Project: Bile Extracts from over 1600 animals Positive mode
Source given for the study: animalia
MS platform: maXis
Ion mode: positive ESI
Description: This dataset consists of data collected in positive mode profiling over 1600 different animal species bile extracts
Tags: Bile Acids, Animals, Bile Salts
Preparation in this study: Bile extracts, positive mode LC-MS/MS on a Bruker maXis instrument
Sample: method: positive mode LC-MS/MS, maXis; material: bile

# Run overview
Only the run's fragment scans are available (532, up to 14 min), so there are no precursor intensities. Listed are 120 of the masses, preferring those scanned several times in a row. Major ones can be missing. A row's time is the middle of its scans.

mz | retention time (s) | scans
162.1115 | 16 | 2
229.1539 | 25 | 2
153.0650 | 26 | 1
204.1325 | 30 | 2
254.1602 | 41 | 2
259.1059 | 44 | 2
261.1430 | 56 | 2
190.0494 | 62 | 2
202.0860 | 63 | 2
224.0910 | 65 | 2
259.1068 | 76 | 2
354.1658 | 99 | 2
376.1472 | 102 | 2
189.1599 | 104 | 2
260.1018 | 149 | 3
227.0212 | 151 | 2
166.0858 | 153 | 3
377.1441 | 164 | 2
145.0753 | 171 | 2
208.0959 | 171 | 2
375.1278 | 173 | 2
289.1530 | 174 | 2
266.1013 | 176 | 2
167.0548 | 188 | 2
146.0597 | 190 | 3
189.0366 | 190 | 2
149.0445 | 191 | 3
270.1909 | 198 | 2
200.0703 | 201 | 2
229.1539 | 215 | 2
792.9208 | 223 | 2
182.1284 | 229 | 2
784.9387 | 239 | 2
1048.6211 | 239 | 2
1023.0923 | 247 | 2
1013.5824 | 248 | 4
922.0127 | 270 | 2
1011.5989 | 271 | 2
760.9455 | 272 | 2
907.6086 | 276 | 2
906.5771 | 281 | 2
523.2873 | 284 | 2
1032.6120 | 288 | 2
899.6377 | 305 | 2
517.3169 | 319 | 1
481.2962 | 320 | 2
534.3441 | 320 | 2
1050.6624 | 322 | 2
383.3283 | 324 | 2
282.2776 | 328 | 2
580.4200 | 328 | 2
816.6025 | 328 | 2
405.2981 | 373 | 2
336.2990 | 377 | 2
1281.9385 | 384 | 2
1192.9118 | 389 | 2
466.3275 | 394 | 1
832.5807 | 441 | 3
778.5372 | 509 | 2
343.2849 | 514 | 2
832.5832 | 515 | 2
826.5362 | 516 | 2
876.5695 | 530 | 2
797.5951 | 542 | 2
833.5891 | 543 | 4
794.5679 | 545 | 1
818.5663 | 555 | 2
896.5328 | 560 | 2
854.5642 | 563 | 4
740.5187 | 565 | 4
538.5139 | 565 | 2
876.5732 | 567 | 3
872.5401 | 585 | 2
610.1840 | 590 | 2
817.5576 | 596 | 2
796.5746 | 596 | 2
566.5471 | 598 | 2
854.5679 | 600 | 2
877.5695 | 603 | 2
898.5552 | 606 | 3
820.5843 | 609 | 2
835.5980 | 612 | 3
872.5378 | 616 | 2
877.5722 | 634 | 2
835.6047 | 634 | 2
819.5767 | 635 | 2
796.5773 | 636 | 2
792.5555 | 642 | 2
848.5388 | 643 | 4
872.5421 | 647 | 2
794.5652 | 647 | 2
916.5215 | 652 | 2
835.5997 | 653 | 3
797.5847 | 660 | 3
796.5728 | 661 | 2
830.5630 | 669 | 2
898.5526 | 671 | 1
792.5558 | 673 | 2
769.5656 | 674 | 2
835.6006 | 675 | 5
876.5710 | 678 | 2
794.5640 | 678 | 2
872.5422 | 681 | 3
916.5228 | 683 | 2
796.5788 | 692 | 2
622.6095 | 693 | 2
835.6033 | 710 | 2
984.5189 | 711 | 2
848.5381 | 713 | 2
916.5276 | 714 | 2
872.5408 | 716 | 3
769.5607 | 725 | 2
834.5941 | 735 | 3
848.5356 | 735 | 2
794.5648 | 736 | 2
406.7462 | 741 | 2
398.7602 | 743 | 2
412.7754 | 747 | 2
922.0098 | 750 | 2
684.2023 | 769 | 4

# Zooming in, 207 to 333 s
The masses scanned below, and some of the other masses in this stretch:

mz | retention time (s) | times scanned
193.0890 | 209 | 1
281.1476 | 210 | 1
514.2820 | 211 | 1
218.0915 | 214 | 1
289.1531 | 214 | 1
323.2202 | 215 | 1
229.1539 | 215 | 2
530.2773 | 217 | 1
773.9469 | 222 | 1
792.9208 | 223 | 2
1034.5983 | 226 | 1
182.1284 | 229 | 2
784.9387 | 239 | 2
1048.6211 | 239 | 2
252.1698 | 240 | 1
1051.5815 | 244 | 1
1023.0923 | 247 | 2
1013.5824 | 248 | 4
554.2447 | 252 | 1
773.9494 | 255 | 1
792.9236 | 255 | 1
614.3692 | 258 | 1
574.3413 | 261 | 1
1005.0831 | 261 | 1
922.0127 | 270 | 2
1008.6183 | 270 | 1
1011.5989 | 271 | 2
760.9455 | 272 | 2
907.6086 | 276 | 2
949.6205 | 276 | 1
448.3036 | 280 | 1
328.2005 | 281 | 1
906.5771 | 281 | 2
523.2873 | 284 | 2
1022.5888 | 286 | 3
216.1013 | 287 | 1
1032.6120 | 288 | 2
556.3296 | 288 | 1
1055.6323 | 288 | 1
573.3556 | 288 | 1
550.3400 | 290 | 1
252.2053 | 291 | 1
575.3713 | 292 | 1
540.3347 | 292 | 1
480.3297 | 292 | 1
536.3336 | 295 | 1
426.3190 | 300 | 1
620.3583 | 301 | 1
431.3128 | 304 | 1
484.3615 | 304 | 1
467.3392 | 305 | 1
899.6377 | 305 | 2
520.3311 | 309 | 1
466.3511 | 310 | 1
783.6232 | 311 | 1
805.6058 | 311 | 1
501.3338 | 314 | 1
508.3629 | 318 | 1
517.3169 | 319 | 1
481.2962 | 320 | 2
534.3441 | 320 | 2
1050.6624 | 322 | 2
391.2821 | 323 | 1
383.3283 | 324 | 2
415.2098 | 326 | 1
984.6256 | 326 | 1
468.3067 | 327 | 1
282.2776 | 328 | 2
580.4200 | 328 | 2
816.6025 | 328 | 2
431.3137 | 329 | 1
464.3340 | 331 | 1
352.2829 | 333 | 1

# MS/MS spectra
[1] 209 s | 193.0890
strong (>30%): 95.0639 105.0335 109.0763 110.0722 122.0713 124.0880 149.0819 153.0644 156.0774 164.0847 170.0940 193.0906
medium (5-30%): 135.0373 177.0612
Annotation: No formula scored well. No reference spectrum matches.

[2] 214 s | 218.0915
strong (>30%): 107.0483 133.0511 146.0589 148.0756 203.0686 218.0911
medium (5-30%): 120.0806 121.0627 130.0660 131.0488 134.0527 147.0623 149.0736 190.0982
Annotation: Tentatively CN1C(=N)NC(=O)C1=Cc1ccc(O)cc1 (C11H11N3O2, [M+H]+).
Ranked candidates for C11H11N3O2 [M+H]+: CN1C(=N)NC(=O)C1=Cc1ccc(O)cc1: 66%; none of these: 34%
Peak assignments: 107.0483 C7H7O+; 120.0806 C8H10N+ (loss of C3H2N2O2); 130.0660 C9H8N+ (loss of C2H4N2O2); 131.0488 C9H7O+ (loss of C2H5N3O); 146.0589 C9H8NO+ (loss of C2H4N2O); 148.0756 C9H10NO+ (loss of C2H2N2O); 190.0982 C10H12N3O+ (loss of CO); 218.0911 C11H12N3O2+ (precursor)

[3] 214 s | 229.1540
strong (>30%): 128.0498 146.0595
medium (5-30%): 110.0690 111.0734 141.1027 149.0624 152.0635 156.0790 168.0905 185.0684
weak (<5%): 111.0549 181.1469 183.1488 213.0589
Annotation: Tentative composition C11H21N2O3+. This spectrum alone may not be enough to confirm it. Some main peaks are unassigned, so the spectrum may be mixed.

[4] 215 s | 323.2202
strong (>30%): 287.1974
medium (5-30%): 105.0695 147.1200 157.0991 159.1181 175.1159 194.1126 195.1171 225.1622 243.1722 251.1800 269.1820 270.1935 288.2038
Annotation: Ion formula C19H31O4+; adduct and structure open.
Peak assignments: 105.0695 C8H9+; 157.0991 C12H13+; 225.1622 C17H21+; 243.1722 C17H23O+; 251.1800 C19H23+; 287.1974 C19H27O2+ (loss of 2 H2O)

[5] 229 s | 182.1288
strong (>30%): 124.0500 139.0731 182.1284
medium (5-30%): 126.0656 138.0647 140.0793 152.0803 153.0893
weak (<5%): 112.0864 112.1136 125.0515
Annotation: Likely formula C9H15N3O ([M+H]+, ion C9H16N3O+). A better scan would help confirm this.
Peak assignments: 124.0500 C5H6N3O+ (loss of C4H10); 126.0656 C5H8N3O+ (loss of C4H8); 138.0647 C6H8N3O+ (loss of C3H8); 152.0803 C7H10N3O+ (loss of C2H6); 182.1284 C9H16N3O+ (precursor)

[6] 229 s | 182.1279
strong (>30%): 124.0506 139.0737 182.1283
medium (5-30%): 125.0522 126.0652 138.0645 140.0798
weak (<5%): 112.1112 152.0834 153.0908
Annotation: Likely formula C9H15N3O ([M+H]+, ion C9H16N3O+).
Peak assignments: 124.0506 C5H6N3O+ (loss of C4H10); 126.0652 C5H8N3O+ (loss of C4H8); 138.0645 C6H8N3O+ (loss of C3H8); 182.1283 C9H16N3O+ (precursor)

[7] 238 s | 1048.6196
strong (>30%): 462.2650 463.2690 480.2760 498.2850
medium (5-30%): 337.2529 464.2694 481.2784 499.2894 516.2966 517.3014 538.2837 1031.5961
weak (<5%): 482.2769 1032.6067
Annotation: Ion formula C52H94N3O14S2+; adduct and structure open. Another ion of the same compound would help confirm this.
Peak assignments: 1031.5961 C52H91N2O14S2+ (loss of NH3)

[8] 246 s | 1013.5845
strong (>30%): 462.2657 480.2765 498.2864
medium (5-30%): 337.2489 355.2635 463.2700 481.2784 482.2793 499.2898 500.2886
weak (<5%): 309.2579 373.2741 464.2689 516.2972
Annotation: Tentative composition C52H89N2O13S2+. Another ion of the same compound would help confirm this.

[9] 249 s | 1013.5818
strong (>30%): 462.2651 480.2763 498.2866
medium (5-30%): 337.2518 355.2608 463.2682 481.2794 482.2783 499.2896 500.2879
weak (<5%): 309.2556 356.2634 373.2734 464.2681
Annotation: Tentative composition C52H89N2O13S2+. Another ion of the same compound would help confirm this.

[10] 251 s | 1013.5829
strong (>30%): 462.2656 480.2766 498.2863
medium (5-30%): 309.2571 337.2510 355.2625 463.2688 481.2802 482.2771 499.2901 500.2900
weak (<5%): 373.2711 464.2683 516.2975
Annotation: Tentative composition C52H89N2O13S2+. Another ion of the same compound would help confirm this.

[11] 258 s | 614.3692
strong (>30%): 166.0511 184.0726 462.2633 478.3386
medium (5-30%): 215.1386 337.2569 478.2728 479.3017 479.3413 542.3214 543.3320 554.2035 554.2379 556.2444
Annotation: No formula scored well. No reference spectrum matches.

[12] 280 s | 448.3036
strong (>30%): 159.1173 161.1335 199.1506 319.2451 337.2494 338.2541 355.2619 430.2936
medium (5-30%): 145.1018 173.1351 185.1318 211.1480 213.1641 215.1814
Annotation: Ion formula C26H42NO5+; adduct and structure open. Class: Steroids and steroid derivatives.
Peak assignments: 145.1018 C11H13+; 159.1173 C12H15+; 161.1335 C12H17+; 185.1318 C14H17+; 211.1480 C16H19+; 213.1641 C16H21+; 319.2451 C17H35O5+; 337.2494 C24H33O+; 355.2619 C24H35O2+ (loss of C2H7NO3); 430.2936 C26H40NO4+ (loss of H2O)

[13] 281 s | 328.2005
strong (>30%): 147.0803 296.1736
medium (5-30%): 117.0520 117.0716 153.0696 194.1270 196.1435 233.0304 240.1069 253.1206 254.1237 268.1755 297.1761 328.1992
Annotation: Neutral losses: CH4O to 296.1736. Candidate ion formulas, none certain: C19H26N3O2+, score 0.46. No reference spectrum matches.

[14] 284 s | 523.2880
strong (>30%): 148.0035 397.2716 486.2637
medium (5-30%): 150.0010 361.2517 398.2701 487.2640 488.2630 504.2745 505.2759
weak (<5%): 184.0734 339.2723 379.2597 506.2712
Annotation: [M+Na]+ of C26H45NO6S; probably Taurodeoxycholic acid, CC(CCC(=O)NCCS(=O)(=O)O)C1CCC2C3CCC4CC(O)CCC4(C)C3CC(O)C12C or a near isomer. Class: Steroids and steroid derivatives. The selected precursor is its M+1 isotope peak.

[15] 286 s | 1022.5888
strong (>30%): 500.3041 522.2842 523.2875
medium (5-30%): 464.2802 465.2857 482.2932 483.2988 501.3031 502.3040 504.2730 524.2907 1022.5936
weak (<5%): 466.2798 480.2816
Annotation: Tentative composition C52H90N2NaO12S2+. The selected precursor is its M+1 isotope peak.

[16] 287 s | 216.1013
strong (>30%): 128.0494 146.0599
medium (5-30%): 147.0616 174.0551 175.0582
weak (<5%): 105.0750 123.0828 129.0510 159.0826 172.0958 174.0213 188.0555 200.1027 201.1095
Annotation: Neutral losses: C3H6 to 174.0551. Candidate ion formulas, none certain: C13H14NO2+, score 0.63. The first would be C13H13NO2 as [M+H]+. Assuming C13H14NO2+: assigned ions: 174.0551 C10H8NO2+, 146.0599 C9H8NO+, 128.0494 C9H6N+. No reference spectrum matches.

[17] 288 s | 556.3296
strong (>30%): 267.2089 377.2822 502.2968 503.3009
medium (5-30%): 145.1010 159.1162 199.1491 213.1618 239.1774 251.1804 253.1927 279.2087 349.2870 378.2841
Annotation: Ion formula C29H50NO7S+; adduct and structure open. Class: Steroids and steroid derivatives.
Peak assignments: 145.1010 C11H13+; 159.1162 C12H15+; 213.1618 C16H21+; 239.1774 C18H23+; 253.1927 C19H25+; 267.2089 C20H27+; 279.2087 C21H27+; 349.2870 C26H37+; 377.2822 C27H37O+; 502.2968 C29H44NO4S+ (loss of 3 H2O)

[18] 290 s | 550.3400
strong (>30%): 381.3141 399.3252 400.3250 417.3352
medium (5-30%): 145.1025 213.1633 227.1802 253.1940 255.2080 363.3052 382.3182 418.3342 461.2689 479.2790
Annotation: Ion formula C27H52NO8S+; adduct and structure open. Class: Steroids and steroid derivatives.
Peak assignments: 145.1025 C8H17S+; 213.1633 C16H21+; 253.1940 C19H25+; 255.2080 C19H27+; 363.3052 C24H43S+; 381.3141 C24H45OS+; 399.3252 C24H47O2S+; 400.3250 C23H46NO2S+; 417.3352 C24H49O3S+; 461.2689 C27H41O4S+; 479.2790 C27H43O5S+

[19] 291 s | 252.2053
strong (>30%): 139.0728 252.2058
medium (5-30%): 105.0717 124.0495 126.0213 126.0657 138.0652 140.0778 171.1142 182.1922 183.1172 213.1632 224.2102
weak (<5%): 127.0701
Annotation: Neutral losses: CO to 224.2102. Candidate ion formulas, none certain: C14H26N3O+, score 0.09. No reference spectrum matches.

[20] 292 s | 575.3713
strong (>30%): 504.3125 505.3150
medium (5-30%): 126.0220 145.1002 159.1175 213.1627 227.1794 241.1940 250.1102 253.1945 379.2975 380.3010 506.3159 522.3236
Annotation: Likely formula C29H51NO7S ([M+NH4]+, ion C29H55N2O7S+). Class: Steroids and steroid derivatives.
Ranked candidates for C29H51NO7S [M+NH4]+: CC(CCCC(C)C1CCC2C3C(O)CC4CC(O)CCC4(C)C3CC(O)C12C)C(=O)NCCS(=O)(=O)O: 47%; none of these: 53%
Peak assignments: 126.0220 C2H8NO3S+; 145.1002 C11H13+; 159.1175 C12H15+; 213.1627 C16H21+; 227.1794 C17H23+; 241.1940 C18H25+; 250.1102 C10H20NO4S+; 253.1945 C19H25+; 504.3125 C29H46NO4S+; 522.3236 C29H48NO5S+ (loss of 2 H2O + NH3)

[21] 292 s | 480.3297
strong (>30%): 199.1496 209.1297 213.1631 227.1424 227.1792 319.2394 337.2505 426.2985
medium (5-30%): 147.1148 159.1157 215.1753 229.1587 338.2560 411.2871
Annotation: Likely formula C27H45NO6 ([M+H]+, ion C27H46NO6+). Class: Steroids and steroid derivatives.
Ranked candidates for C27H45NO6 [M+H]+: COC1CCC2(C)C(C1)CC(O)C1C2CC(O)C2(C)C(C(C)CCC(=O)NCC(=O)O)CCC12: 21%; COC1CC2CC(O)CCC2(C)C2CC(O)C3(C)C(C(C)CCC(=O)NCC(=O)O)CCC3C12: 20%; COC1CC2C(C(O)CC3CC(O)CCC32C)C2CCC(C(C)CCC(=O)NCC(=O)O)C12C: 6%; CC(CCC(=O)NCCC(=O)O)C1CCC2C3C(O)CC4CC(O)CCC4(C)C3CC(O)C12C: 6%; none of these: 47%
Peak assignments: 147.1148 C11H15+; 159.1157 C12H15+; 199.1496 C15H19+; 213.1631 C16H21+; 227.1424 C16H19O+; 227.1792 C17H23+; 229.1587 C16H21O+; 319.2394 C24H31+; 337.2505 C24H33O+; 426.2985 C27H40NO3+ (loss of 3 H2O)

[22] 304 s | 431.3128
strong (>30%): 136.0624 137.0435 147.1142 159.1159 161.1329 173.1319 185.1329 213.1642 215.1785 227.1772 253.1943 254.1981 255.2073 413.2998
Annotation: Ion formula C27H43O4+; adduct and structure open. Class: Steroids and steroid derivatives.
Peak assignments: 159.1159 C12H15+; 161.1329 C12H17+; 173.1319 C13H17+; 185.1329 C14H17+; 213.1642 C16H21+; 215.1785 C16H23+; 227.1772 C17H23+; 253.1943 C19H25+; 413.2998 C27H41O3+ (loss of H2O)

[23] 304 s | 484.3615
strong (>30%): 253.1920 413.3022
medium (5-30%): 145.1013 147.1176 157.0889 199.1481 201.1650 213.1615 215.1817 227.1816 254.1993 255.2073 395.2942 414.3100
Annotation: Ion formula C27H50NO6+; adduct and structure open. Class: Steroids and steroid derivatives.
Peak assignments: 145.1013 C11H13+; 147.1176 C11H15+; 199.1481 C15H19+; 201.1650 C15H21+; 213.1615 C16H21+; 253.1920 C19H25+; 395.2942 C27H39O2+; 413.3022 C27H41O3+

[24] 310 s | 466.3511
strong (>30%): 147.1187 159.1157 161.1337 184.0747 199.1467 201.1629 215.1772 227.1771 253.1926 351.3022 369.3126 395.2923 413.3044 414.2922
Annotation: No formula scored well. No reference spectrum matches.

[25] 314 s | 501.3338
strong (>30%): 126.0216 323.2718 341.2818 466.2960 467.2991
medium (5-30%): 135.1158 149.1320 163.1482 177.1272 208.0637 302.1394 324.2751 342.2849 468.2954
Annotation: [M+NH4]+ of C26H45NO5S: Taurolithocholic acid, CC(CCC(=O)NCCS(=O)(=O)O)C1CCC2C3CCC4CC(O)CCC4(C)C3CCC12C, or an isomer much like it. Class: Steroids and steroid derivatives.
Ranked candidates for C26H45NO5S [M+NH4]+: Taurolithocholic acid, CC(CCC(=O)NCCS(=O)(=O)O)C1CCC2C3CCC4CC(O)CCC4(C)C3CCC12C: 41%; CC(CCC(=O)NCCS(=O)(=O)O)C1CCC2C3CCC4CC(O)CCC4(C)C3CC(C)C12: 3%; none of these: 56%
Peak assignments: 126.0216 C2H8NO3S+; 135.1158 C10H15+; 149.1320 C11H17+; 163.1482 C12H19+; 177.1272 C12H17O+; 208.0637 C7H14NO4S+; 302.1394 C14H24NO4S+; 323.2718 C24H35+; 466.2960 C26H44NO4S+ (loss of H2O + NH3)

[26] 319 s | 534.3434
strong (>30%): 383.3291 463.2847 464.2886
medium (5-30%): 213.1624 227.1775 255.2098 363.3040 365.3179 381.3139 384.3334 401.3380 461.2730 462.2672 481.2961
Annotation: Tentative composition C27H52NO7S+.

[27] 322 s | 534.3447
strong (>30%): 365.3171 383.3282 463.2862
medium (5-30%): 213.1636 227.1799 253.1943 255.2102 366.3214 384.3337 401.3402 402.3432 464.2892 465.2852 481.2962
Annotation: Tentative composition C27H52NO7S+.

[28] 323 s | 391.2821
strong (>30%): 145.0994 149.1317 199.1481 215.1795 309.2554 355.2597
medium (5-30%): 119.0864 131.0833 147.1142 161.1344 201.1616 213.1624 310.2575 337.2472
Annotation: [M+H]+ of 12-Ketolithocholic acid (C24H38O4); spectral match. CC(CCC(=O)O)C1CCC2C3CCC4CC(O)CCC4(C)C3CC(=O)C12C Stereochemistry is not determined. Compound class: Lipids and lipid-like molecules / Steroids and steroid derivatives.
Peak assignments: 119.0864 C9H11+; 145.0994 C11H13+; 149.1317 C11H17+; 199.1481 C15H19+; 201.1616 C15H21+; 213.1624 C16H21+; 215.1795 C16H23+; 309.2554 C23H33+; 355.2597 C24H35O2+ (loss of 2 H2O)

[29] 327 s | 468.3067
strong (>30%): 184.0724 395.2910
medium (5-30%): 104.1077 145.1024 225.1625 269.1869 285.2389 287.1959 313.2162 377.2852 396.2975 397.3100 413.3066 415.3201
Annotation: Fragments are those of a lysophosphatidylcholine. Mass fits LPC 14:0, C22H46NO7P, as [M+H]+. Branching and the place of the chain on the backbone are not determined.
Peak assignments: 104.1077 C5H14NO+; 269.1869 C12H30O4P+; 285.2389 C17H33O3+; 313.2162 C14H34O5P+; 395.2910 C20H44O5P+ (loss of C2H3NO2); 397.3100 C20H46O5P+ (loss of C2HNO2)

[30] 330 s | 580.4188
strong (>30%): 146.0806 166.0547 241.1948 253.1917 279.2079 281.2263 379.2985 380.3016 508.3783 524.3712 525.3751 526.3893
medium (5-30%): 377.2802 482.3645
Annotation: Neutral losses: 3 H2O to 526.3893. Fragments with one fitting formula: 146.0806 C6H12NO3+. No formula scored well. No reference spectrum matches.

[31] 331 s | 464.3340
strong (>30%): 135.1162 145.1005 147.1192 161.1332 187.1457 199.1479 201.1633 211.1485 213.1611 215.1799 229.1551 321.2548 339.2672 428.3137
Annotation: [M+H]+ of C27H45NO5; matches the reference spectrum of CC(CCC(=O)NCCC(=O)O)C1CCC2C3CCC4CC(O)CCC4(C)C3CC(O)C12C. The isomer CC(CCC(=O)N(C)CC(=O)O)C1CCC2C3CCC4CC(O)CCC4(C)C3CC(O)C12C fits about as well.
Peak assignments: 135.1162 C10H15+; 145.1005 C11H13+; 161.1332 C12H17+; 199.1479 C15H19+; 201.1633 C15H21+; 211.1485 C16H19+; 213.1611 C16H21+; 215.1799 C16H23+; 321.2548 C24H33+; 339.2672 C24H35O+; 428.3137 C27H42NO3+ (loss of 2 H2O)

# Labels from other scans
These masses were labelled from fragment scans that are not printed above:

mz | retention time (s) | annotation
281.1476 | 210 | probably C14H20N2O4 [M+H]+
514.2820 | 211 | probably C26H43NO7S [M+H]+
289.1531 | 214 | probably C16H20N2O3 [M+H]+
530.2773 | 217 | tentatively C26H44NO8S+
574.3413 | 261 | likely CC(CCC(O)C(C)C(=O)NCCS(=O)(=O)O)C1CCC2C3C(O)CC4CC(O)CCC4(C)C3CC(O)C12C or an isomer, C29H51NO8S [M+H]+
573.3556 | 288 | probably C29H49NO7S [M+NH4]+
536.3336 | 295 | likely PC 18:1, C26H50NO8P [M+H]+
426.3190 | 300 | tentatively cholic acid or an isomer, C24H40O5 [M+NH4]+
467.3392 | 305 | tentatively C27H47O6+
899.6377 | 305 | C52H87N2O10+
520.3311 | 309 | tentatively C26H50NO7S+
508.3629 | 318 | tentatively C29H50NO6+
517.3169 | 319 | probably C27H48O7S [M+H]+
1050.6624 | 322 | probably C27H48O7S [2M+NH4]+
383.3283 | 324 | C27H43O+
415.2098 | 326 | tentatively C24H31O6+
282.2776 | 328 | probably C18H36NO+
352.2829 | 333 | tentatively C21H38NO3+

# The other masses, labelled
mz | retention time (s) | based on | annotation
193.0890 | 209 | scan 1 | no label
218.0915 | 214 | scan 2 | tentatively CN1C(=N)NC(=O)C1=Cc1ccc(O)cc1, C11H11N3O2 [M+H]+
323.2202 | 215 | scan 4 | C19H31O4+
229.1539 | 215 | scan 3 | tentatively C11H21N2O3+ (the spectrum may be mixed)
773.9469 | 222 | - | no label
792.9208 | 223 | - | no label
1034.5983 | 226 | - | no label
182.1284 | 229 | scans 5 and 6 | probably C9H15N3O [M+H]+
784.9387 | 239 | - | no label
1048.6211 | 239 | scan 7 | probably C52H94N3O14S2+
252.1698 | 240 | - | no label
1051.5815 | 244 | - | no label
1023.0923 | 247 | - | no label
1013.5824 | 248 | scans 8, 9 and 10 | tentatively C52H89N2O13S2+
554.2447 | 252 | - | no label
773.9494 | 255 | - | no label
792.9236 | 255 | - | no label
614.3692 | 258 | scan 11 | no label
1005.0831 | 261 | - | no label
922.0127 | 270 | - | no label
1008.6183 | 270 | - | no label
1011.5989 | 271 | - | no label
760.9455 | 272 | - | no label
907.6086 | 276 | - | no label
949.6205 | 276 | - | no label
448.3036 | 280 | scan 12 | C26H42NO5+
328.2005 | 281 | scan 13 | no label
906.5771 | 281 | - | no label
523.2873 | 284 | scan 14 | perhaps an isotope peak of C26H45NNaO6S+
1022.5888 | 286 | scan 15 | perhaps an isotope peak of C52H90N2NaO12S2+
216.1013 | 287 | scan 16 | no label
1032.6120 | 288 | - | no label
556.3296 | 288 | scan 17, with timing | probably [M+H]+ of the molecule that gives 573.3556 (C29H49NO7S)
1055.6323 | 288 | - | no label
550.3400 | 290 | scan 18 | C27H52NO8S+
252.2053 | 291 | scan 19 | no label
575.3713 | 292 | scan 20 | probably C29H51NO7S [M+NH4]+
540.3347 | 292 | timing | probably [M+H-H2O]+ of the molecule that gives 575.3713 (C29H51NO7S)
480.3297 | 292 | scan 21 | probably C27H45NO6 [M+H]+
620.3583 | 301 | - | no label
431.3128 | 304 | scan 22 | C27H43O4+
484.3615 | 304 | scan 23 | C27H50NO6+
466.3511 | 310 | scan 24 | no label
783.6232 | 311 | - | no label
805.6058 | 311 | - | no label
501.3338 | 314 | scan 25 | Taurolithocholic acid or an isomer, C26H45NO5S [M+NH4]+
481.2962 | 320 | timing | probably [M+H-2H2O]+ of the molecule that gives 517.3169 (C27H48O7S)
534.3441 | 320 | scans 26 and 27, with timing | probably [M+NH4]+ of the molecule that gives 517.3169 (C27H48O7S)
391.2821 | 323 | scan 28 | putatively 12-Ketolithocholic acid, C24H38O4 [M+H]+
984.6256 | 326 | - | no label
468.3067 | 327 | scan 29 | LPC 14:0, C22H46NO7P [M+H]+
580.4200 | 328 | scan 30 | no label
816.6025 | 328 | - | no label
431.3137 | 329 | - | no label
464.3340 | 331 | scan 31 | putatively CC(CCC(=O)NCCC(=O)O)C1CCC2C3CCC4CC(O)CCC4(C)C3CC(O)C12C or an isomer, C27H45NO5 [M+H]+

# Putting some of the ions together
- At 288 s, 2 masses probably come from one molecule, C29H49NO7S: 573.3556 [M+NH4]+ and 556.3296 [M+H]+.
- At 292 s, 2 masses probably come from one molecule, C29H51NO7S: 575.3713 [M+NH4]+ and 540.3347 [M+H-H2O]+.
- At 319 s, 3 masses probably come from one molecule, C27H48O7S: 517.3169 [M+H]+, 534.3441 [M+NH4]+ and 481.2962 [M+H-2H2O]+.